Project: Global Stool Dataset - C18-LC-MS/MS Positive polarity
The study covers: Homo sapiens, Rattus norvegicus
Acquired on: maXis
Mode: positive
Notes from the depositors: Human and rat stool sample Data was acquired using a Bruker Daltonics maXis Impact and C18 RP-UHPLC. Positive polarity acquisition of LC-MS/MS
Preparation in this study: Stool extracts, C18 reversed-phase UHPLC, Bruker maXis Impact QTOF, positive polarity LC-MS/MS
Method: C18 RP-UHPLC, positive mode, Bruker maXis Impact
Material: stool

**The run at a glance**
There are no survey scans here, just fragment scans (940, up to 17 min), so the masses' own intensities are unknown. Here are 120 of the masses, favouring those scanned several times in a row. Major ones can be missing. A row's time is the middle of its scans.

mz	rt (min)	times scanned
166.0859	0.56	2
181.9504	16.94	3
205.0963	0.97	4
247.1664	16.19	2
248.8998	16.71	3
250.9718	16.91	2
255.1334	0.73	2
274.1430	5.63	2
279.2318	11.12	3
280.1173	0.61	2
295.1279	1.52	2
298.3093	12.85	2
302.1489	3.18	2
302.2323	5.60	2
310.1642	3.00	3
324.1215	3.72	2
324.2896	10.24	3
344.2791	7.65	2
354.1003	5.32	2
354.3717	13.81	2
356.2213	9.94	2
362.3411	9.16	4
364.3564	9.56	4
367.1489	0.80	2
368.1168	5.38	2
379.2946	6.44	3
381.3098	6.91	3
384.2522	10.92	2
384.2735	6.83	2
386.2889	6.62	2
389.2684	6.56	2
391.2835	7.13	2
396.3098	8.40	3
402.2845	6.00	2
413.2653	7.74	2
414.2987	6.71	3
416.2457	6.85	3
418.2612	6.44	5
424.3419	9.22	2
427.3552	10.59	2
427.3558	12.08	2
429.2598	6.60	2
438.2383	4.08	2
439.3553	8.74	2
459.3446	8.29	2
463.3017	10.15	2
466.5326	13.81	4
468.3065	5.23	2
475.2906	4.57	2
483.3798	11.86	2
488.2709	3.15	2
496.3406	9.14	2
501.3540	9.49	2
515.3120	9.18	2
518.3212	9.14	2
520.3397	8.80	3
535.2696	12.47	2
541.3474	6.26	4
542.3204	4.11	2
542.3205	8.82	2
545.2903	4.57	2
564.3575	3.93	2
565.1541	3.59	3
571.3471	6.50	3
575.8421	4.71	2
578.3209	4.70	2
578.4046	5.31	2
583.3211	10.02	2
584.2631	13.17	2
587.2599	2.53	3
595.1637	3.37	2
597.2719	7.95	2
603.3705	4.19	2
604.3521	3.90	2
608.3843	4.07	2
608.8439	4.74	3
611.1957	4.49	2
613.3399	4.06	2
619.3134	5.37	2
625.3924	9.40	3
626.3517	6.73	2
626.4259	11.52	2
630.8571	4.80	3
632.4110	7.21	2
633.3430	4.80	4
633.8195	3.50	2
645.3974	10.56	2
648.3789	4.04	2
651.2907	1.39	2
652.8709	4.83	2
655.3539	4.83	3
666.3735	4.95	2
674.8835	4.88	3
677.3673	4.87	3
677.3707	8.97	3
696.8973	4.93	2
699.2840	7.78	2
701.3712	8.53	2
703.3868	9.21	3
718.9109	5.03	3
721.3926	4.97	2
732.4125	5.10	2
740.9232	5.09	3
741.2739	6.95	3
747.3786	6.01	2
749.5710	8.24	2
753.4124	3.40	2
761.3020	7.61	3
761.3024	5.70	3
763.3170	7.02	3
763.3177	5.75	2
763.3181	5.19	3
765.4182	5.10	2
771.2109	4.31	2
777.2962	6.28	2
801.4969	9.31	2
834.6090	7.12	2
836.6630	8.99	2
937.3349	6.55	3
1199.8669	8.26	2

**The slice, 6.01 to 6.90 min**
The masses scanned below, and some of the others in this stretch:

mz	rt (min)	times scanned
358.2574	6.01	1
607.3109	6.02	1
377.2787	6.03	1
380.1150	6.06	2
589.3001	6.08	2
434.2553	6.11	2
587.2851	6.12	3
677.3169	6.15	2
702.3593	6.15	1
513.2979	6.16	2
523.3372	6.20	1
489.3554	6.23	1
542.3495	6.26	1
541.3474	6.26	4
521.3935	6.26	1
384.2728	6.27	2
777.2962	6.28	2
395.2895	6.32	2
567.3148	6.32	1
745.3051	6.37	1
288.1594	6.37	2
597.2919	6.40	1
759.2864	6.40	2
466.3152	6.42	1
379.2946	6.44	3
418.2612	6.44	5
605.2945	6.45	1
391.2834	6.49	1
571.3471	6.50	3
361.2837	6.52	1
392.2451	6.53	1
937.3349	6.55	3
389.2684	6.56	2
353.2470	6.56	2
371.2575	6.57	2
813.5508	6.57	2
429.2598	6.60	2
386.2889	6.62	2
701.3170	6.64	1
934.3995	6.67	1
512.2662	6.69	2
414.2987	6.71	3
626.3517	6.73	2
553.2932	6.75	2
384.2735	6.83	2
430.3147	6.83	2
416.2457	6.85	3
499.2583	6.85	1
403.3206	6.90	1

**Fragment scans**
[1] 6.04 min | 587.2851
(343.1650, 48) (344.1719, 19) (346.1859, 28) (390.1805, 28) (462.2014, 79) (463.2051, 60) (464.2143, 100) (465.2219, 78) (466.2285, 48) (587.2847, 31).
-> Likely formula C33H38N4O6 ([M+H]+, ion C33H39N4O6+).
Peak formulas, by exact mass: 587.2847 = C33H39N4O6+ (precursor); 465.2219 = C26H31N3O5+•; 464.2143 = C26H30N3O5+; 462.2014 = C26H28N3O5+; 390.1805 = C23H24N3O3+; 346.1859 = C19H26N2O4+•; 344.1719 = C19H24N2O4+•; 343.1650 = C19H23N2O4+

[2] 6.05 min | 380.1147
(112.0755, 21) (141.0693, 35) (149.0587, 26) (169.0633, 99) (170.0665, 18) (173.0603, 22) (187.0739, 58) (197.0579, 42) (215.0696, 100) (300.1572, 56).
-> Likely formula C18H21NO6S ([M+H]+, ion C18H22NO6S+).
Peak formulas, by exact mass: 300.1572 = C18H22NO3+ (SO3 lost); 215.0696 = C13H11O3+; 197.0579 = C13H9O2+; 187.0739 = C12H11O2+; 169.0633 = C12H9O+; 149.0587 = C9H9O2+; 141.0693 = C11H9+; 112.0755 = C6H10NO+

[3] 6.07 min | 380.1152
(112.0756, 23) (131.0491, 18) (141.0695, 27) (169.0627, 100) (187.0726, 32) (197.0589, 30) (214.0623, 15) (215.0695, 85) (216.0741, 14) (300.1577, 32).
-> Likely formula C18H21NO6S ([M+H]+, ion C18H22NO6S+).
Peak formulas, by exact mass: 300.1577 = C18H22NO3+ (SO3 lost); 215.0695 = C13H11O3+; 214.0623 = C13H10O3+•; 197.0589 = C13H9O2+; 141.0695 = C11H9+; 131.0491 = C9H7O+; 112.0756 = C6H10NO+

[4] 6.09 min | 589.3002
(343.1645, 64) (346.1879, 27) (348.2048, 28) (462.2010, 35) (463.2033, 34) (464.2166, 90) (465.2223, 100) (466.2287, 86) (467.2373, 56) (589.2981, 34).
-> Likely formula C33H40N4O6 ([M+H]+, ion C33H41N4O6+).
Peak formulas, by exact mass: 589.2981 = C33H41N4O6+ (precursor); 467.2373 = C26H33N3O5+•; 465.2223 = C26H31N3O5+•; 464.2166 = C26H30N3O5+; 462.2010 = C26H28N3O5+; 348.2048 = C22H26N3O+; 346.1879 = C19H26N2O4+•; 343.1645 = C19H23N2O4+
Possible structures for C33H40N4O6 [M+H]+ (probability): C=CC1=C(C)C(CC2=NC(=Cc3[nH]c(CC4NC(=O)C(C)=C4CC)c(C)c3CCC(=O)O)C(CCC(=O)O)=C2C)NC1=O: 48%; not listed: 52%

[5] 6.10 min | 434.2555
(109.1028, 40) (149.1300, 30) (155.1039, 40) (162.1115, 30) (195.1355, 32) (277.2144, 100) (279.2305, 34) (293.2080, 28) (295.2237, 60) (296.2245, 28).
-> No confident match or formula.

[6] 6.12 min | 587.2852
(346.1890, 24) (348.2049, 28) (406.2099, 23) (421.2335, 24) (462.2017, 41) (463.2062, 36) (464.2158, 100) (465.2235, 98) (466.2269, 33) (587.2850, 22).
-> Likely formula C33H38N4O6 ([M+H]+, ion C33H39N4O6+).
Peak formulas, by exact mass: 587.2850 = C33H39N4O6+ (precursor); 464.2158 = C26H30N3O5+; 463.2062 = C26H29N3O5+•; 406.2099 = C24H28N3O3+; 348.2049 = C22H26N3O+; 346.1890 = C22H24N3O+
Possible structures for C33H38N4O6 [M+H]+ (probability): C=CC1=C(C)C(Cc2[nH]c(C=c3[nH]c(=CC4=NC(=O)C(C)C4=CC)c(C)c3CCC(=O)O)c(CCC(=O)O)c2C)NC1=O: 22%; not listed: 78%

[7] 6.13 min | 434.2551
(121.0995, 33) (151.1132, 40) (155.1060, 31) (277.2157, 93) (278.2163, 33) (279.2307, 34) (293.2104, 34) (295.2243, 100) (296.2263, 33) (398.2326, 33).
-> Precursor loses 2 H2O to 398.2326. Fragments with one fitting formula: 155.1060 C9H15O2+.

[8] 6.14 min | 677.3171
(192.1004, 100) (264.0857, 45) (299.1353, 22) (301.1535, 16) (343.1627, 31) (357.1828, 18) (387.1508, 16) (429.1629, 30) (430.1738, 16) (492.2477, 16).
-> Best ion formula, uncertain: C36H45N4O9+.
Peak formulas, by exact mass: 492.2477 = C28H34N3O5+; 430.1738 = C25H24N3O4+; 429.1629 = C22H25N2O7+; 357.1828 = C25H25O2+; 343.1627 = C19H23N2O4+; 301.1535 = C17H21N2O3+; 299.1353 = C14H21NO6+•; 264.0857 = C13H14NO5+; 192.1004 = C11H14NO2+

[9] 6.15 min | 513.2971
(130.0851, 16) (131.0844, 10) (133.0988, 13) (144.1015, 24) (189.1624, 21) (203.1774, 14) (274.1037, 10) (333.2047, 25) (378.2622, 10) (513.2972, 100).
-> Best ion formula, uncertain: C26H45N2O6S+.
Peak formulas, by exact mass: 513.2972 = C26H45N2O6S+ (precursor); 378.2622 = C22H36NO4+; 333.2047 = C20H29O4+; 203.1774 = C15H23+; 189.1624 = C14H21+; 144.1015 = C7H14NO2+; 131.0844 = C10H11+; 130.0851 = C6H12NO2+
Possible structures for C26H44N2O6S [M+H]+ (probability): CCCCCCCC=CC=CC=CC(CC(=O)OC(CC(=O)[O-])C[N+](C)(C)C)SCC(N)C(=O)O (in silico): 15%; not listed: 85%

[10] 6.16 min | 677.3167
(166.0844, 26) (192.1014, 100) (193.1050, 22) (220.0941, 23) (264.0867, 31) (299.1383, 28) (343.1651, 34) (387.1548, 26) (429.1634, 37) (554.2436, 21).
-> Best ion formula, uncertain: C36H45N4O9+.
Peak formulas, by exact mass: 429.1634 = C22H25N2O7+; 387.1548 = C20H23N2O6+; 343.1651 = C19H23N2O4+; 299.1383 = C17H19N2O3+; 264.0867 = C13H14NO5+; 192.1014 = C11H14NO2+; 166.0844 = C7H10N4O+•

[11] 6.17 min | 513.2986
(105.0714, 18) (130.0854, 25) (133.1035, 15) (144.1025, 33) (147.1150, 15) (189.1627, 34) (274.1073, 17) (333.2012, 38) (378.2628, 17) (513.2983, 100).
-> Best ion formula, uncertain: C26H45N2O6S+.
Peak formulas, by exact mass: 513.2983 = C26H45N2O6S+ (precursor); 378.2628 = C22H36NO4+; 333.2012 = C15H29N2O6+; 274.1073 = C15H16NO4+; 189.1627 = C14H21+; 133.1035 = C7H17S+; 130.0854 = C6H12NO2+
Possible structures for C26H44N2O6S [M+H]+ (probability): CCCCCCCC=CC=CC=CC(CC(=O)OC(CC(=O)[O-])C[N+](C)(C)C)SCC(N)C(=O)O (in silico): 15%; not listed: 85%

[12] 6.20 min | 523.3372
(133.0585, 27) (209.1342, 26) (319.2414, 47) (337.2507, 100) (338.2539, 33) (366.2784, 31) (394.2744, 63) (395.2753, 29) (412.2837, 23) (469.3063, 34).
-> Likely formula C28H46N2O7 ([M+H]+, ion C28H47N2O7+).

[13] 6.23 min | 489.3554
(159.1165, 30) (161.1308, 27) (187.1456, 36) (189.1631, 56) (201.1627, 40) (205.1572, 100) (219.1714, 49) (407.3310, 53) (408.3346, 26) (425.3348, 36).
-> [M+H]+ of C30H48O5; probably euscaphic acid, CC1CCC2(C(=O)O)CCC3(C)C(=CCC4C5(C)CC(O)C(O)C(C)(C)C5CCC43C)C2C1(C)O or a near isomer.
Peak formulas, by exact mass: 407.3310 = C29H43O+; 205.1572 = C14H21O+; 201.1627 = C15H21+; 189.1631 = C14H21+; 161.1308 = C12H17+; 159.1165 = C12H15+
Possible structures for C30H48O5 [M+H]+ (probability): euscaphic acid, CC1CCC2(C(=O)O)CCC3(C)C(=CCC4C5(C)CC(O)C(O)C(C)(C)C5CCC43C)C2C1(C)O: 24%; arjunic acid, CC1(C)CCC2(C(=O)O)CCC3(C)C(=CCC4C5(C)CC(O)C(O)C(C)(C)C5CCC43C)C2C1O: 7%; CC(C(=O)O)C1(O)CCC2C3=CCC4C5(C)CC(O)C(O)C(C)(C)C5CCC4(C)C3(C)CCC21C: 4%; CC1(C)CCC2(C(=O)O)CCC3(C)C(=CCC4C5(C)CC(O)C(O)C(C)(C)C5CCC43C)C2(O)C1: 4%; not listed: 61%

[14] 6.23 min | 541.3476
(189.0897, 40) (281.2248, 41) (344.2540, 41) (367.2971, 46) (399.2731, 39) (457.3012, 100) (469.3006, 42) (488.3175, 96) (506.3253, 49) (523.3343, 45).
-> Best ion formula, uncertain: C28H49N2O8+. A better scan would help confirm this.
Peak formulas, by exact mass: 523.3343 = C28H47N2O7+ (H2O lost); 488.3175 = C25H46NO8+ (C3H3N lost); 469.3006 = C25H43NO7+•; 457.3012 = C24H43NO7+•; 399.2731 = C22H39O6+; 367.2971 = C26H39O+; 281.2248 = C21H29+; 189.0897 = C12H13O2+

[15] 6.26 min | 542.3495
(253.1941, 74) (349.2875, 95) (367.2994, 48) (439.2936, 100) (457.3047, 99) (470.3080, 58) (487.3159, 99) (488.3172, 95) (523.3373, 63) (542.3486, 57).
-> Likely formula C29H51NO6S ([M+H]+, ion C29H52NO6S+). Class: Steroids and steroid derivatives. A better scan would help confirm this.
Peak formulas, by exact mass: 542.3486 = C29H52NO6S+ (precursor); 488.3172 = C29H46NO3S+ (3 H2O lost); 470.3080 = C29H44NO2S+; 349.2875 = C26H37+; 253.1941 = C19H25+

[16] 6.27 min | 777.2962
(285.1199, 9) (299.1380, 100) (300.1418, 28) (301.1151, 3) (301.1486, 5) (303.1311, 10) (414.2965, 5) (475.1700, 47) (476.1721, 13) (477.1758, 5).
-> Likely formula C39H44N4O13 ([M+H]+, ion C39H45N4O13+).
Peak formulas, by exact mass: 475.1700 = C23H27N2O9+; 303.1311 = C16H19N2O4+; 299.1380 = C17H19N2O3+

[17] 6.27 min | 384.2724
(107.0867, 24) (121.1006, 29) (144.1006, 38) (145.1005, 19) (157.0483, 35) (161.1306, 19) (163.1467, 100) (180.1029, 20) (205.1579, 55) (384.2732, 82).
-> Composition C21H38NO5+; not identified further. A better scan would help confirm this.
Peak formulas, by exact mass: 384.2732 = C21H38NO5+ (precursor); 205.1579 = C14H21O+; 163.1467 = C12H19+; 157.0483 = C7H9O4+; 145.1005 = C11H13+; 144.1006 = C7H14NO2+; 121.1006 = C9H13+

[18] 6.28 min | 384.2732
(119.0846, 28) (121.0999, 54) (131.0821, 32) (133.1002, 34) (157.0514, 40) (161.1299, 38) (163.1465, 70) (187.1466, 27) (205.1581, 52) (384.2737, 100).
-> Composition C21H38NO5+; not identified further.

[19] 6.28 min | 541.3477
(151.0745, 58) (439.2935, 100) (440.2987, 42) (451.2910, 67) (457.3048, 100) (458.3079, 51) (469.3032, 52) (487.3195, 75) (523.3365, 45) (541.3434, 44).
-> Likely formula C28H48N2O8 ([M+H]+, ion C28H49N2O8+).
Peak formulas, by exact mass: 541.3434 = C28H49N2O8+ (precursor); 523.3365 = C28H47N2O7+ (H2O lost); 469.3032 = C28H41N2O4+; 458.3079 = C24H44NO7+ (C4H5NO lost); 457.3048 = C27H41N2O4+; 451.2910 = C25H41NO6+•; 439.2935 = C27H39N2O3+; 151.0745 = C9H11O2+

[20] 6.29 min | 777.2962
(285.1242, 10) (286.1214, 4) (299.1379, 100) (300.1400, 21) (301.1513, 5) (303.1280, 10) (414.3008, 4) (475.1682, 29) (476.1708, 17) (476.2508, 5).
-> Likely formula C39H44N4O13 ([M+H]+, ion C39H45N4O13+).
Peak formulas, by exact mass: 476.2508 = C28H34N3O4+; 475.1682 = C23H27N2O9+; 299.1379 = C17H19N2O3+; 286.1214 = C20H16NO+

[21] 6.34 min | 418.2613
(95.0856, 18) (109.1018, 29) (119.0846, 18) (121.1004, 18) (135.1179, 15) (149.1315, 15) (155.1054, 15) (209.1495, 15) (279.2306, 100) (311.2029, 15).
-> Composition C21H40NO5S+; not identified further.
Peak formulas, by exact mass: 311.2029 = C18H31O2S+; 279.2306 = C18H31O2+; 155.1054 = C9H15O2+; 149.1315 = C11H17+; 121.1004 = C9H13+; 119.0846 = C9H11+; 95.0856 = C7H11+

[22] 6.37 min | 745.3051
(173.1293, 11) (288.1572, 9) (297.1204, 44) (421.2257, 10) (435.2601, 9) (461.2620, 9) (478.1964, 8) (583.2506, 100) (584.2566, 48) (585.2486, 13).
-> Precursor loses C6H10O5 to 583.2506.

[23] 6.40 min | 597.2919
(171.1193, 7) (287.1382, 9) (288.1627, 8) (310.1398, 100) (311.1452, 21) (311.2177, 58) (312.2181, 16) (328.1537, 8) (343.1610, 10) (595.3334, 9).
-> [2M+Na]+ of C17H21NO3; best candidate, uncertain: Feruperin, COc1cc(C=CC=CC(=O)N2CCCCC2)ccc1O. This ion alone may not settle the call.
Peak formulas, by exact mass: 343.1610 = C17H24N2NaO4+; 328.1537 = C19H22NO4+; 310.1398 = C17H21NNaO3+

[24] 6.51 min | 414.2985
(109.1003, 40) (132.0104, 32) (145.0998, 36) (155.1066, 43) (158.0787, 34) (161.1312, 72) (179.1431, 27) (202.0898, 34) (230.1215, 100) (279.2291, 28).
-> Best ion formula, uncertain: C26H40NO3+. A better scan would help confirm this. Much of the strong signal is not assigned to this ion.

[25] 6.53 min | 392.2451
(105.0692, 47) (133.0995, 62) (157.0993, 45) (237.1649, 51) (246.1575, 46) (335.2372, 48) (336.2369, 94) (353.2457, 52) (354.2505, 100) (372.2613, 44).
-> Fragments with one fitting formula: 105.0692 C8H9+.

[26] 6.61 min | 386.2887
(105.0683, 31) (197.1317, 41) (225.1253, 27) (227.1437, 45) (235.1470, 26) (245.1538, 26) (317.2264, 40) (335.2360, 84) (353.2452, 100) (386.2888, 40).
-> No annotation.

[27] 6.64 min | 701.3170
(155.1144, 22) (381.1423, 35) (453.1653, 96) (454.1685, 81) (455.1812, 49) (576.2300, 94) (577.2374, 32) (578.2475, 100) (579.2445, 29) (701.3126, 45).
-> Likely formula C38H44N4O9 ([M+H]+, ion C38H45N4O9+).
Peak formulas, by exact mass: 701.3126 = C38H45N4O9+ (precursor); 578.2475 = C31H36N3O8+; 577.2374 = C31H35N3O8+•; 576.2300 = C31H34N3O8+; 454.1685 = C19H26N4O9+•; 381.1423 = C21H21N2O5+
Possible structures for C38H44N4O9 [M+H]+ (probability): C=CC1=C(C)C(Cc2[nH]c(C3c4[nH]c(Cc5[nH]c(C=O)c(C)c5CCOC(=O)CC)c(C)c4C(=O)C3C(=O)OC)c(CCC(=O)O)c2C)NC1=O (in silico): 13%; not listed: 87%

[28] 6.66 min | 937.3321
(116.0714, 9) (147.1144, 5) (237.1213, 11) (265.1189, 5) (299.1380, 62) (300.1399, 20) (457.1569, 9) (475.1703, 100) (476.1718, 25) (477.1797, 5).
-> [M+H]+ of C45H52N4O18; a weak lead is Bilirubin diglucuronide, C=CC1=C(C)C(=Cc2[nH]c(Cc3[nH]c(C=C4NC(=O)C(C)=C4C=C)c(C)c3CCC(=O)OC3OC(C(=O)O)C(O)C(O)C3O)c(CCC(=O)OC3OC(C(=O)O)C(O)C(O)C3O)c2C)NC1=O or something close to it.
Peak formulas, by exact mass: 475.1703 = C23H27N2O9+; 299.1380 = C17H19N2O3+; 237.1213 = C12H17N2O3+
Possible structures for C45H52N4O18 [M+H]+ (probability): Bilirubin diglucuronide, C=CC1=C(C)C(=Cc2[nH]c(Cc3[nH]c(C=C4NC(=O)C(C)=C4C=C)c(C)c3CCC(=O)OC3OC(C(=O)O)C(O)C(O)C3O)c(CCC(=O)OC3OC(C(=O)O)C(O)C(O)C3O)c2C)NC1=O: 30%; C=CC1=C(C)C(OC(=O)C2OC(O)C(O)C(O)C2O)=NC1=Cc1[nH]c(Cc2[nH]c(C=C3N=C(OC(=O)C4OC(O)C(O)C(O)C4O)C(C=C)=C3C)c(C)c2CCC(=O)O)c(CCC(=O)O)c1C: 4%; not listed: 66%

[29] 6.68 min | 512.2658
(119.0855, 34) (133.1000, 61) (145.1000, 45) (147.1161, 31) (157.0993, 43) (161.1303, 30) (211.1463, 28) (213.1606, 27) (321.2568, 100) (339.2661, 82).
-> Best ion formula, uncertain: C26H42NO7S+. Class: Steroids and steroid derivatives.
Peak formulas, by exact mass: 339.2661 = C24H35O+; 321.2568 = C24H33+; 211.1463 = C16H19+; 147.1161 = C11H15+; 145.1000 = C11H13+; 133.1000 = C10H13+; 119.0855 = C9H11+
Possible structures for C26H41NO7S [M+H]+ (probability): CC(CCC(=O)NCC(=O)O)C1CCC2C3CC=C4CC(OS(=O)(=O)O)CCC4(C)C3CCC12C: 13%; not listed: 87%

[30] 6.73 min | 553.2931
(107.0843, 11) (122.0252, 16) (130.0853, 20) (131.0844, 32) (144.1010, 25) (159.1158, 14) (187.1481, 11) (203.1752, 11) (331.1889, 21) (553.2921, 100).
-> Fragments with one fitting formula: 159.1158 C12H15+, 131.0844 C10H11+, 107.0843 C8H11+.

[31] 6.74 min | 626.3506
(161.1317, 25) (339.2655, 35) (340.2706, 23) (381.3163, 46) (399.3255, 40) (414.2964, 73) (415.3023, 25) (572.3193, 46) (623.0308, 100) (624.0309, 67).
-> Best ion formula, uncertain: C32H52NO11+.

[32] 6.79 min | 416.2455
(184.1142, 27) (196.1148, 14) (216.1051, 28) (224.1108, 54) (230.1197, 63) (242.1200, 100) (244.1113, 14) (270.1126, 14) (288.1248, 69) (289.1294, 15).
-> Best ion formula, uncertain: C21H38NO5S+. A better scan would help confirm this.
Peak formulas, by exact mass: 288.1248 = C13H22NO4S+; 242.1200 = C12H20NO2S+; 230.1197 = C11H20NO2S+; 216.1051 = C10H18NO2S+; 196.1148 = C11H18NS+; 184.1142 = C10H18NS+

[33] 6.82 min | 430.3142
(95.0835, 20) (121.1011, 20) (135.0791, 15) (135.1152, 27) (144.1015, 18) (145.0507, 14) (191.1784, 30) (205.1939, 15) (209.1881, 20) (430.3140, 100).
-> Composition C23H44NO6+; not identified further. A better scan would help confirm this.

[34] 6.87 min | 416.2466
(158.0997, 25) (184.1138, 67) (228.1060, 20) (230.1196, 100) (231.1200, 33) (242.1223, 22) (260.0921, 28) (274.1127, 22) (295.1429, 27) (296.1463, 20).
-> Best ion formula, uncertain: C21H38NO5S+. A better scan would help confirm this.
Peak formulas, by exact mass: 296.1463 = C15H22NO5+; 230.1196 = C11H20NO2S+; 184.1138 = C10H18NS+; 158.0997 = C8H16NS+

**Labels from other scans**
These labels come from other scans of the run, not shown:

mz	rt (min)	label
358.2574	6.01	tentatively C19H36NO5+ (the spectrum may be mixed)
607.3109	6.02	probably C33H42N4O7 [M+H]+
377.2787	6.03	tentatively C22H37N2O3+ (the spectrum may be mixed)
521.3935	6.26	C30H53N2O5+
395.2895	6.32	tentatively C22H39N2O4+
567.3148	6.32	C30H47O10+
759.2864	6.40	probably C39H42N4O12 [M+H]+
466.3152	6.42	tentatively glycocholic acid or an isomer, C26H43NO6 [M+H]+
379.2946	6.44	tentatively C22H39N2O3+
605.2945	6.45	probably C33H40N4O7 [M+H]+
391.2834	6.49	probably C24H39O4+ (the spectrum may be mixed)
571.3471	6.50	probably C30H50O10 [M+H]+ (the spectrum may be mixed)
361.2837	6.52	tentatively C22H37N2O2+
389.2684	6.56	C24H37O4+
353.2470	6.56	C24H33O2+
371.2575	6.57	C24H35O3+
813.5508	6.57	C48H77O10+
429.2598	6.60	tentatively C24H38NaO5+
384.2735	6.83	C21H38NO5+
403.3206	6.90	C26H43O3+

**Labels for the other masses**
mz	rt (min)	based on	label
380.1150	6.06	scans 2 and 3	probably C18H21NO6S [M+H]+
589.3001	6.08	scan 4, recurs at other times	probably C33H40N4O6 [M+H]+ (perhaps background, or a peak's tail)
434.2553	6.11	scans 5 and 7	unknown
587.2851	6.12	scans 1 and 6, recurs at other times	probably C33H38N4O6 [M+H]+ (perhaps background, or a peak's tail)
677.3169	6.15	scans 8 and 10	tentatively C36H45N4O9+
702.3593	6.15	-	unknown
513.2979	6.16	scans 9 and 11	tentatively C26H45N2O6S+
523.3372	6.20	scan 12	probably C28H46N2O7 [M+H]+
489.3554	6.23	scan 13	likely euscaphic acid or an isomer, C30H48O5 [M+H]+
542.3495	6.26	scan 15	probably C29H51NO6S [M+H]+
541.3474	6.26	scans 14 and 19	probably C28H48N2O8 [M+H]+
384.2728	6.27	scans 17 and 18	probably C21H38NO5+
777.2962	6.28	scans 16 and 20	probably C39H44N4O13 [M+H]+
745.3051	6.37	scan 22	unknown
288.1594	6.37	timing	probably [M+H]+ of the molecule that gives 597.2919 (tentatively Feruperin)
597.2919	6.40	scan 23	tentatively Feruperin, C17H21NO3 [2M+Na]+
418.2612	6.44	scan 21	C21H40NO5S+
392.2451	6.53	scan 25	unknown
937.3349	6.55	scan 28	tentatively Bilirubin diglucuronide or an isomer, C45H52N4O18 [M+H]+
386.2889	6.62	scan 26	unknown
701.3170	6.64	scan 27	probably C38H44N4O9 [M+H]+
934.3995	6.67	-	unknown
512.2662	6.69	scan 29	tentatively C26H42NO7S+
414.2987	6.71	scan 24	tentatively C26H40NO3+ (the spectrum may be mixed)
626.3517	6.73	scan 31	tentatively C32H52NO11+
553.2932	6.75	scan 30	unknown
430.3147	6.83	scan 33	probably C23H44NO6+
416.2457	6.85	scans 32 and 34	tentatively C21H38NO5S+
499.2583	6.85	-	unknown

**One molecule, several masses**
- At 6.40 min, 2 masses probably come from one molecule, tentatively Feruperin (C17H21NO3): 597.2919 [2M+Na]+ and 288.1594 [M+H]+.